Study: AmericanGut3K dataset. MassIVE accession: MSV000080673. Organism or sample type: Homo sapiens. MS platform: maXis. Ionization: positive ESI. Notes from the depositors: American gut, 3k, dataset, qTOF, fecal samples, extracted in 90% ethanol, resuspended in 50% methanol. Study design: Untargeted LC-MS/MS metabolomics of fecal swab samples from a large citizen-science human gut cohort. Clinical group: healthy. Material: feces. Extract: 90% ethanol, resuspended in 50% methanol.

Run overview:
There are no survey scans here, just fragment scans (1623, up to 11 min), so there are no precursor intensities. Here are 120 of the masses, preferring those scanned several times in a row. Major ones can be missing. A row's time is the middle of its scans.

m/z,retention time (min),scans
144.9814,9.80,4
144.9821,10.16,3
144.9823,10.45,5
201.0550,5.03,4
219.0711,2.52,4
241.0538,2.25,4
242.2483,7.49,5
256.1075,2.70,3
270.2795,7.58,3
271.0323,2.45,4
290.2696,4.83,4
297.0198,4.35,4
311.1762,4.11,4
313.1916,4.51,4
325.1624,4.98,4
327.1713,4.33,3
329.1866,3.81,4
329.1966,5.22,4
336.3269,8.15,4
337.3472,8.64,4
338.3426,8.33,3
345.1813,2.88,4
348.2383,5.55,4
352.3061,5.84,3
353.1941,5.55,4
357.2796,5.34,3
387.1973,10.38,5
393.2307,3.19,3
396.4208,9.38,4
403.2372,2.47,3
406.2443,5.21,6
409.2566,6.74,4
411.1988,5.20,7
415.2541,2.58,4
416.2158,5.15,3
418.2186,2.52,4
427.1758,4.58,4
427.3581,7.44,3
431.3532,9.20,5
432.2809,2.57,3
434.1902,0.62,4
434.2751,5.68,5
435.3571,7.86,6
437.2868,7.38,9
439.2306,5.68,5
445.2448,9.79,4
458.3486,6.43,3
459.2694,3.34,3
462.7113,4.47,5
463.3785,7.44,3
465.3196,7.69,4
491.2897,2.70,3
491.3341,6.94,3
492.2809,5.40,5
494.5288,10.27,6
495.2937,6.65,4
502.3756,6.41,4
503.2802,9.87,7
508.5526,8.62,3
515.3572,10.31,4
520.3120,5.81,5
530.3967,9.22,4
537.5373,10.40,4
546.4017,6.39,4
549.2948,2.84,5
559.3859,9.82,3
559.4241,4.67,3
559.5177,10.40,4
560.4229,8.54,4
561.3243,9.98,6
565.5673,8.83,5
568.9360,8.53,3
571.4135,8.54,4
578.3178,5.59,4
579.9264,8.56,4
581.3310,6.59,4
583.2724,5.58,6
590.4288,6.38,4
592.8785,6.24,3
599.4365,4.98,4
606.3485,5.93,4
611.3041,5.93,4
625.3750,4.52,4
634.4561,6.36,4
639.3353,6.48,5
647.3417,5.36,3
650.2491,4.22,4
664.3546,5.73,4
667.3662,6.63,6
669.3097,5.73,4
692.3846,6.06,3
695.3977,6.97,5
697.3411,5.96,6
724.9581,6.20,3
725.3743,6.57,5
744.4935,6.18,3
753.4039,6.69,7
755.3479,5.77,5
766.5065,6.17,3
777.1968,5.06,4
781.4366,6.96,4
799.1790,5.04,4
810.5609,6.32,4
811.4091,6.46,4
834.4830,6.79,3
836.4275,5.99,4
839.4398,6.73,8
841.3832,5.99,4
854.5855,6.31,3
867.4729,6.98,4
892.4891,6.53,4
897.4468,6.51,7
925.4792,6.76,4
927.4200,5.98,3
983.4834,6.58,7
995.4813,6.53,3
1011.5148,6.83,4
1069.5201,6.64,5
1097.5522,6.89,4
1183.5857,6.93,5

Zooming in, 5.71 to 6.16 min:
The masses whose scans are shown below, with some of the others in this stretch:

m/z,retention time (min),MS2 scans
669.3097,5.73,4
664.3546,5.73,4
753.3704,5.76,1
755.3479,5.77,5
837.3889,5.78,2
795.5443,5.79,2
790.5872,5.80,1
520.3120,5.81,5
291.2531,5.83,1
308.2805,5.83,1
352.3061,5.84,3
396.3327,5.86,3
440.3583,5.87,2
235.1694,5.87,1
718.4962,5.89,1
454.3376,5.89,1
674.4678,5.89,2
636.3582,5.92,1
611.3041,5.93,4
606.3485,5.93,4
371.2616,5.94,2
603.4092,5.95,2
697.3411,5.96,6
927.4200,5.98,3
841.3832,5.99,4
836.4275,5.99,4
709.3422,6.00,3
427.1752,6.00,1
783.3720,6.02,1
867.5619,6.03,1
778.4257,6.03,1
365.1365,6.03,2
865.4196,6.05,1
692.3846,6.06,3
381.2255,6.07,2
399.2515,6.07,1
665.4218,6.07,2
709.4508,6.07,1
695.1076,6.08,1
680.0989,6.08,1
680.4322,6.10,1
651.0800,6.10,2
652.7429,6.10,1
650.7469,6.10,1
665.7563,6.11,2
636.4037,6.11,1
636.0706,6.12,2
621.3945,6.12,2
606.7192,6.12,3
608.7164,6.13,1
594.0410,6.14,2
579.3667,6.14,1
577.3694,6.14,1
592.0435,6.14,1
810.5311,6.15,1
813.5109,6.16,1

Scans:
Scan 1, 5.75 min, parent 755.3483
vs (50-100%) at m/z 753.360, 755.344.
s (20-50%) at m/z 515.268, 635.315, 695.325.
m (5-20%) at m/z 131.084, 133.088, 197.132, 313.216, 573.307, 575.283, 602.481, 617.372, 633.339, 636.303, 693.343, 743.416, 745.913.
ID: Best ion formula, uncertain: C35H56NaO16+. This ion alone may not settle the call.

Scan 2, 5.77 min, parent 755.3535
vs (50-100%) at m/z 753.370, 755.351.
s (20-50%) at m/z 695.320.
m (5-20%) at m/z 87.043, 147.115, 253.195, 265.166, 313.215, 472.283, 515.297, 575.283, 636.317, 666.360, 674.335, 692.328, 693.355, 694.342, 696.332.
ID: Small ions: 87.043 C4H7O2+. Formula: undetermined. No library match.

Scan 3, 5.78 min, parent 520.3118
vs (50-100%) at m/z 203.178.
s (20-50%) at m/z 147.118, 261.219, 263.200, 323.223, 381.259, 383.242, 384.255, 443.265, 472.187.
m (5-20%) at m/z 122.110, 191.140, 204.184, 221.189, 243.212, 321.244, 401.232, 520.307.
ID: Best ion formula, uncertain: C25H46NO10+. Confidence 0.66.
Peaks:
  520.307 C25H46NO10+ precursor
  443.265 C23H39O8+
  401.232 C24H33O5+
  384.255 C24H34NO3+
  383.242 C21H35O6+
  321.244 C23H31N+•
  263.200 C17H27O2+
  221.189 C15H25O+
  203.178 C15H23+

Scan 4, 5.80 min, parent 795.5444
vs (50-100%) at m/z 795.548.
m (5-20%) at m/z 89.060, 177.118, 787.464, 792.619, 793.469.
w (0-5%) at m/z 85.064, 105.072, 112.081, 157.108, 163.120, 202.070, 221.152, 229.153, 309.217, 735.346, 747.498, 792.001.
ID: Best ion formula, uncertain: C39H80NaO14+. This ion alone may not settle the call.

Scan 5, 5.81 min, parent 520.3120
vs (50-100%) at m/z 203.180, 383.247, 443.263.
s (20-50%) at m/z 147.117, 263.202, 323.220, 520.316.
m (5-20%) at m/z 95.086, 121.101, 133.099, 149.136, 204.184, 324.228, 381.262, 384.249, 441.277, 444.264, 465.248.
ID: Composition C25H46NO10+; not identified further. A better scan would help confirm this. Confidence 0.92.
Peaks:
  520.316 C25H46NO10+ precursor
  443.263 C23H39O8+
  383.247 C24H33NO3+•
  381.262 C22H37O5+
  324.228 C19H32O4+•
  323.220 C19H31O4+
  203.180 C15H23+
  147.117 C11H15+
  121.101 C9H13+
  95.086 C7H11+

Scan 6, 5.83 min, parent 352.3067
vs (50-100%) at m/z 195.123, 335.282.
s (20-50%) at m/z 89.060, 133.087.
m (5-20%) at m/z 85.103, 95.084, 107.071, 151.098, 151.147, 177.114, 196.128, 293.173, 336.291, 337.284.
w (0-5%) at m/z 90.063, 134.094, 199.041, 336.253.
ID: Best ion formula, uncertain: C18H42NO5+. A better scan would help confirm this. Confidence 0.73.
Peaks:
  195.123 C8H19O5+
  151.147 C11H19+
Possible structures for C18H38O5 [M+NH4]+ (probability):
  2-[2-[2-(2-decoxyethoxy)ethoxy]ethoxy]ethanol, CCCCCCCCCCOCCOCCOCCOCCO, p=0.27
  other, p=0.73

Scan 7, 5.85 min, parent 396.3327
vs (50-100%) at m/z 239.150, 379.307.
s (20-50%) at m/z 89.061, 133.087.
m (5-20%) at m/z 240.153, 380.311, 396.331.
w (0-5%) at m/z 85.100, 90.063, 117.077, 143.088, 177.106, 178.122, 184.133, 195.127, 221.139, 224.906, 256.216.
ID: Best ion formula, uncertain: C20H46NO6+. A better scan would help confirm this.

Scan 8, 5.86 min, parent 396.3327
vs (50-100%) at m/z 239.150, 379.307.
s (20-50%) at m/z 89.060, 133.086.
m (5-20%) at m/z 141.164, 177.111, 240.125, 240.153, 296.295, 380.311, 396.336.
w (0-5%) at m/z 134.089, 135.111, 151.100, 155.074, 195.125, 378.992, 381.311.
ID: Tentatively 2-[2-[2-[2-(2-decoxyethoxy)ethoxy]ethoxy]ethoxy]ethanol, CCCCCCCCCCOCCOCCOCCOCCOCCO or a related isomer (C20H42O6, [M+NH4]+). Confidence 0.54. Class: Organooxygen compounds.
Peaks:
  379.307 C20H43O6+
  296.295 C19H38NO+
  239.150 C10H23O6+
  141.164 C10H21+
  89.060 C4H9O2+

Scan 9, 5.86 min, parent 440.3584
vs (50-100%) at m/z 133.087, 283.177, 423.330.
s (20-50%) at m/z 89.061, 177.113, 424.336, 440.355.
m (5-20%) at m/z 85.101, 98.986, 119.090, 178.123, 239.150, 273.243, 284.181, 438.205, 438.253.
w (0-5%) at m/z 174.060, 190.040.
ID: Composition C22H50NO7+; not identified further. A better scan would help confirm this.

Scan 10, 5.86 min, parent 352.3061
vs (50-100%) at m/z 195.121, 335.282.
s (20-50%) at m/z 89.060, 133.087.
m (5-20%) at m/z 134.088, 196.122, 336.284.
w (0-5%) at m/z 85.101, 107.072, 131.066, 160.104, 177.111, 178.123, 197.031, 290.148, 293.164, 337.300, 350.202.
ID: Best ion formula, uncertain: C18H42NO5+. A better scan would help confirm this. Confidence 0.73.
Peaks:
  195.121 C8H19O5+
  85.101 C6H13+
Possible structures for C18H38O5 [M+NH4]+ (probability):
  2-[2-[2-(2-decoxyethoxy)ethoxy]ethoxy]ethanol, CCCCCCCCCCOCCOCCOCCOCCO, p=0.27
  other, p=0.73

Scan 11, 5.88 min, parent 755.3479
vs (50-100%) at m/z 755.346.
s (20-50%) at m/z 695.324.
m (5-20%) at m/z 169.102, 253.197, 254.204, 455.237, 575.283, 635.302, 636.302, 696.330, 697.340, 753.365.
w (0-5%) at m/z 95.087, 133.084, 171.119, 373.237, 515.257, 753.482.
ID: Best ion formula, uncertain: C35H56NaO16+. This ion alone may not settle the call. Confidence 0.62.
Peaks:
  755.346 C35H56NaO16+ precursor
  695.324 C33H52NaO14+
  575.283 C29H44NaO10+
  515.257 C27H40NaO8+
  455.237 C25H36NaO6+
  373.237 C23H33O4+
  254.204 C19H26+•
  169.102 C13H13+

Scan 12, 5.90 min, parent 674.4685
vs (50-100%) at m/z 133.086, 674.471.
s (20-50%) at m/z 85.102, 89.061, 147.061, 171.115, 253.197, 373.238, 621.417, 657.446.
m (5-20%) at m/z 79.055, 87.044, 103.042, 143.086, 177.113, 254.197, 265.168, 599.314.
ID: Composition C32H68NO13+; not identified further. A better scan would help confirm this.

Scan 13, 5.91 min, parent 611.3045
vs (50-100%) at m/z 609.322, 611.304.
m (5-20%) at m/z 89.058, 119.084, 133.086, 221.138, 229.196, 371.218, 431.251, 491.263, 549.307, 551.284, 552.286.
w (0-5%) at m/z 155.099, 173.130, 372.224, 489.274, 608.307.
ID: Best ion formula, uncertain: C29H48NaO12+. A better scan would help confirm this.

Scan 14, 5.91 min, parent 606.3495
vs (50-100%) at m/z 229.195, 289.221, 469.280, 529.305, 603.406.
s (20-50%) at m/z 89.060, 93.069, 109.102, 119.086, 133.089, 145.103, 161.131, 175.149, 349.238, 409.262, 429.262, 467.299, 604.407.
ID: Best ion formula, uncertain: C29H52NO12+. A better scan would help confirm this. Confidence 0.78.
Peaks:
  469.280 C25H41O8+
  467.299 C26H43O7+
  429.262 C26H37O5+
  409.262 C26H35NO3+•
  349.238 C21H33O4+
  229.195 C17H25+
  175.149 C13H19+
  161.131 C12H17+
  93.069 C7H9+
  89.060 C4H9O2+

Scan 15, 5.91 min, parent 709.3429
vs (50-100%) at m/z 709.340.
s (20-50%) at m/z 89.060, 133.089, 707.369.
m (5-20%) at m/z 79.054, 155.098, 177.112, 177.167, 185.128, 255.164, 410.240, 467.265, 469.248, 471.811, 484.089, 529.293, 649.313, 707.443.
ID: Best ion formula, uncertain: C34H54NaO14+. A better scan would help confirm this.

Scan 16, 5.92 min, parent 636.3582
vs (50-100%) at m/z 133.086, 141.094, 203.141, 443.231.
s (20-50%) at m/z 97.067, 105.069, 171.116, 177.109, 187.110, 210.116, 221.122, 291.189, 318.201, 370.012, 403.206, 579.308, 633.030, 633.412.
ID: Small ions: 171.116 C13H15+. Formula: undetermined. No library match.

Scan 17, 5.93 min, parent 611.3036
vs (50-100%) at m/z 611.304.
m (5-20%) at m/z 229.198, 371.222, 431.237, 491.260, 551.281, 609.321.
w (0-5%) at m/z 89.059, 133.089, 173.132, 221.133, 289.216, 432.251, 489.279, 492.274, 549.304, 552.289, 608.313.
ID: Best ion formula, uncertain: C29H48NaO12+. A better scan would help confirm this. Confidence 0.81.
Peaks:
  611.304 C29H48NaO12+ precursor
  551.281 C27H44NaO10+
  549.304 C28H46NaO9+
  489.279 C26H42NaO7+
  431.237 C23H36NaO6+
  289.216 C19H29O2+
  173.132 C13H17+
  89.059 C4H9O2+

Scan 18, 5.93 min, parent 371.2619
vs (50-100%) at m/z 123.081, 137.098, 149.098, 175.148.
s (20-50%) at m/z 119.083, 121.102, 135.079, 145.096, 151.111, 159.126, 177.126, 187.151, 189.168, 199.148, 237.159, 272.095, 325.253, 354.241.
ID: Small ions: 145.096 C6H13N2O2+. Formula: undetermined. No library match.

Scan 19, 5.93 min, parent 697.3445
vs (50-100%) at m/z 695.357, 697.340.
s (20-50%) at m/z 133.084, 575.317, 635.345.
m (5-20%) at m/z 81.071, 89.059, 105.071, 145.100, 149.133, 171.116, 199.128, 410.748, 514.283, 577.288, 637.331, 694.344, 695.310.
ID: Best ion formula, uncertain: C33H54NaO14+. A better scan would help confirm this.

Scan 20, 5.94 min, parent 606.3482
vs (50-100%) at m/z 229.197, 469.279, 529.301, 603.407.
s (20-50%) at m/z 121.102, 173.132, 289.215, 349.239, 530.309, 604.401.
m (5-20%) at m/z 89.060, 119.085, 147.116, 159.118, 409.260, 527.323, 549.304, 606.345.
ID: Best ion formula, uncertain: C29H52NO12+. A better scan would help confirm this.

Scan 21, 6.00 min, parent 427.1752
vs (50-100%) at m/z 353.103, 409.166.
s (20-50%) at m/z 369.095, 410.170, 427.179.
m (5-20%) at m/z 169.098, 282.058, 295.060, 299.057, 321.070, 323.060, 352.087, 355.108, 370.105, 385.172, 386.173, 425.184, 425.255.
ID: Best ion formula, uncertain: C24H27O7+. Confidence 0.63. Class: Benzopyrans.
Peaks:
  427.179 C24H27O7+ precursor
  410.170 C24H26O6+•
  409.166 C24H25O6+
  386.173 C22H26O6+•
  370.105 C20H18O7+•
  369.095 C20H17O7+
  353.103 C20H17O6+
  295.060 C17H11O5+
Possible structures for C24H26O7 [M+H]+ (probability):
  C=C(C)C=Cc1c(O)cc2oc3cc(O)c(OC)c(CCC(C)(C)O)c3c(=O)c2c1O, p=0.06
  COc1c(O)cc2oc3cc(O)c4c(c3c(=O)c2c1CC=C(C)C)OC(C)(C)C(O)C4, p=0.06
  COc1c(O)cc2oc3cc(O)c(C=CC(C)(C)O)c(O)c3c(=O)c2c1CC=C(C)C, p=0.06
  COc1c(O)cc2oc3cc4c(c(O)c3c(=O)c2c1CC=C(C)C)CC(O)C(C)(C)O4, p=0.05
  other, p=0.77

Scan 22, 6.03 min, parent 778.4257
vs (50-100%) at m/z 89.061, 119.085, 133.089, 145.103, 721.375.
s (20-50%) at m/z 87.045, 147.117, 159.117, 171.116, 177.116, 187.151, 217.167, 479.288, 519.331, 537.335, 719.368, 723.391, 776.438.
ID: Small ions: 171.116 C13H15+, 159.117 C12H15+, 147.117 C11H15+, 119.085 C9H11+. Formula: undetermined. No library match.

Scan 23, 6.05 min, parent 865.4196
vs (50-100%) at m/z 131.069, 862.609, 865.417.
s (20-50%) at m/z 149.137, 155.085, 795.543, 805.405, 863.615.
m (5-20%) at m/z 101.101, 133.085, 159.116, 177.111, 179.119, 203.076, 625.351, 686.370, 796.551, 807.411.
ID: Small ions: 159.116 C12H15+, 155.085 C12H11+. Formula: undetermined. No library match.

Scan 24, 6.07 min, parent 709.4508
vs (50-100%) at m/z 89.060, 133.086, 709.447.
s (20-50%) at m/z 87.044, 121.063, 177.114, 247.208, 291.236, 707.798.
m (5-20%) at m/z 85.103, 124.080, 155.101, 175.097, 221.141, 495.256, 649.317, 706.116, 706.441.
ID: Small ions: 89.060 C4H9O2+, 87.044 C4H7O2+. Often a marker: 89.060 (polyethylene glycol unit); isomers are possible. Formula: undetermined. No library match.

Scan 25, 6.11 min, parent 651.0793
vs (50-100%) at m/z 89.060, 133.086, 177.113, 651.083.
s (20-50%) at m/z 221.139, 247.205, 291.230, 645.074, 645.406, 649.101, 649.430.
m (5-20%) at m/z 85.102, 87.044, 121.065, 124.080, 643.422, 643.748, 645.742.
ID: Small ions: 89.060 C4H9O2+, 87.044 C4H7O2+, 85.102 C6H13+. Often a marker: 89.060 (polyethylene glycol unit); isomers are possible. Formula: undetermined. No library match.

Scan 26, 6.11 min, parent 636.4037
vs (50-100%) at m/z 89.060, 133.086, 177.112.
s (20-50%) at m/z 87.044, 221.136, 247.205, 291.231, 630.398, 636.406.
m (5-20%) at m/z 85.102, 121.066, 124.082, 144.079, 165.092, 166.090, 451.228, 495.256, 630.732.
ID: Small ions: 89.060 C4H9O2+, 87.044 C4H7O2+. Often a marker: 89.060 (polyethylene glycol unit); isomers are possible. Formula: undetermined. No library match.

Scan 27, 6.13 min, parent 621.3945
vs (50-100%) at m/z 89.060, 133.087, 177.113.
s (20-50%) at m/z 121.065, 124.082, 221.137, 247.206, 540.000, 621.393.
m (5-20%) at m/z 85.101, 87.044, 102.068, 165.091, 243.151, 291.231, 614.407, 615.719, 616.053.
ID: Best ion formula, uncertain: C42H53O4+. This spectrum alone may not be enough to confirm it.

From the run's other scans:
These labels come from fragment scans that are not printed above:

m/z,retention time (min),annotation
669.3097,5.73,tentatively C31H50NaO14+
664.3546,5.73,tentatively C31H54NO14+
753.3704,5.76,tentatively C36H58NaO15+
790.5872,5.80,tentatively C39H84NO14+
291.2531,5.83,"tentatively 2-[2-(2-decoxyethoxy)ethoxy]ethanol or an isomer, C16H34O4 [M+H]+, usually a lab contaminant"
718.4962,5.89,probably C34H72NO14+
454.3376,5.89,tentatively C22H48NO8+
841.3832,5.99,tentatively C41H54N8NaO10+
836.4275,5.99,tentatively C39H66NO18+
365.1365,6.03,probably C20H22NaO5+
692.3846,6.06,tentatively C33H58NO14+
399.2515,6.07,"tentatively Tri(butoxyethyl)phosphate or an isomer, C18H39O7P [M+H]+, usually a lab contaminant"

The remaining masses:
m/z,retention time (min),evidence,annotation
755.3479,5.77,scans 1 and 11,tentatively C35H56NaO16+
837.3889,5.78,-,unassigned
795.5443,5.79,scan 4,tentatively C39H80NaO14+
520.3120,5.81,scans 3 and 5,tentatively C25H46NO10+
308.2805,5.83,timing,"probably [M+NH4]+ of the molecule that gives 291.2531 (tentatively 2-[2-(2-decoxyethoxy)ethoxy]ethanol or an isomer), usually a lab contaminant"
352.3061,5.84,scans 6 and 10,tentatively C18H42NO5+
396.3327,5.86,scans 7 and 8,"tentatively 2-[2-[2-[2-(2-decoxyethoxy)ethoxy]ethoxy]ethoxy]ethanol or an isomer, C20H42O6 [M+NH4]+, usually a lab contaminant"
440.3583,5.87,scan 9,probably C22H50NO7+
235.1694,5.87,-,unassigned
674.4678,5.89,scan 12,probably C32H68NO13+
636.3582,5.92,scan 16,unassigned
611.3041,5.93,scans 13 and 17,tentatively C29H48NaO12+
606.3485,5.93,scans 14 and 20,tentatively C29H52NO12+
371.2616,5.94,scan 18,unassigned
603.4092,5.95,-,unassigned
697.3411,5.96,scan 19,tentatively C33H54NaO14+
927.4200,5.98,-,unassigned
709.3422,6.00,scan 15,tentatively C34H54NaO14+
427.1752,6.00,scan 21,tentatively C24H27O7+
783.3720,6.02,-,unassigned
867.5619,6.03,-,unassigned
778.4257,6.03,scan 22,unassigned
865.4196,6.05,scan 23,unassigned
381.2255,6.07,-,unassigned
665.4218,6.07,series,"likely a PEG-type polymer or detergent, in a series 44.026 Da apart in neutral mass"
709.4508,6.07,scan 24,unassigned
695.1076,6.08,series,"likely a PEG-type polymer or detergent, in a series 44.026 Da apart in neutral mass"
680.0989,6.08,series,"likely a PEG-type polymer or detergent, in a series 44.026 Da apart in neutral mass"
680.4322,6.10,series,"likely a PEG-type polymer or detergent, in a series 44.026 Da apart in neutral mass"
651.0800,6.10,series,"likely a PEG-type polymer or detergent, in a series 44.026 Da apart in neutral mass"
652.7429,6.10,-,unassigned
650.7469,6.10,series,"likely a PEG-type polymer or detergent, in a series 44.026 Da apart in neutral mass"
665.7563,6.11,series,"likely a PEG-type polymer or detergent, in a series 44.026 Da apart in neutral mass"
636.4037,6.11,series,"likely a PEG-type polymer or detergent, in a series 44.026 Da apart in neutral mass"
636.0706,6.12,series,"likely a PEG-type polymer or detergent, in a series 44.026 Da apart in neutral mass"
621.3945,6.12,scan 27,"tentatively C42H53O4+, in a PEG-type series, so probably a contaminant"
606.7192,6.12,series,"likely a PEG-type polymer or detergent, in a series 44.026 Da apart in neutral mass"
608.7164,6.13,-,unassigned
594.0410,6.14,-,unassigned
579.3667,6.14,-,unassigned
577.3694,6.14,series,"likely a PEG-type polymer or detergent, in a series 44.026 Da apart in neutral mass"
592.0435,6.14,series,"likely a PEG-type polymer or detergent, in a series 44.026 Da apart in neutral mass"
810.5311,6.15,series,"likely a PEG-type polymer or detergent, in a series 44.026 Da apart in neutral mass"
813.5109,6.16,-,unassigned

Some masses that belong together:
- At 5.83 min, 2 masses probably come from one molecule, tentatively 2-[2-(2-decoxyethoxy)ethoxy]ethanol or an isomer (C16H34O4), usually a lab contaminant: 291.2531 [M+H]+ and 308.2805 [M+NH4]+.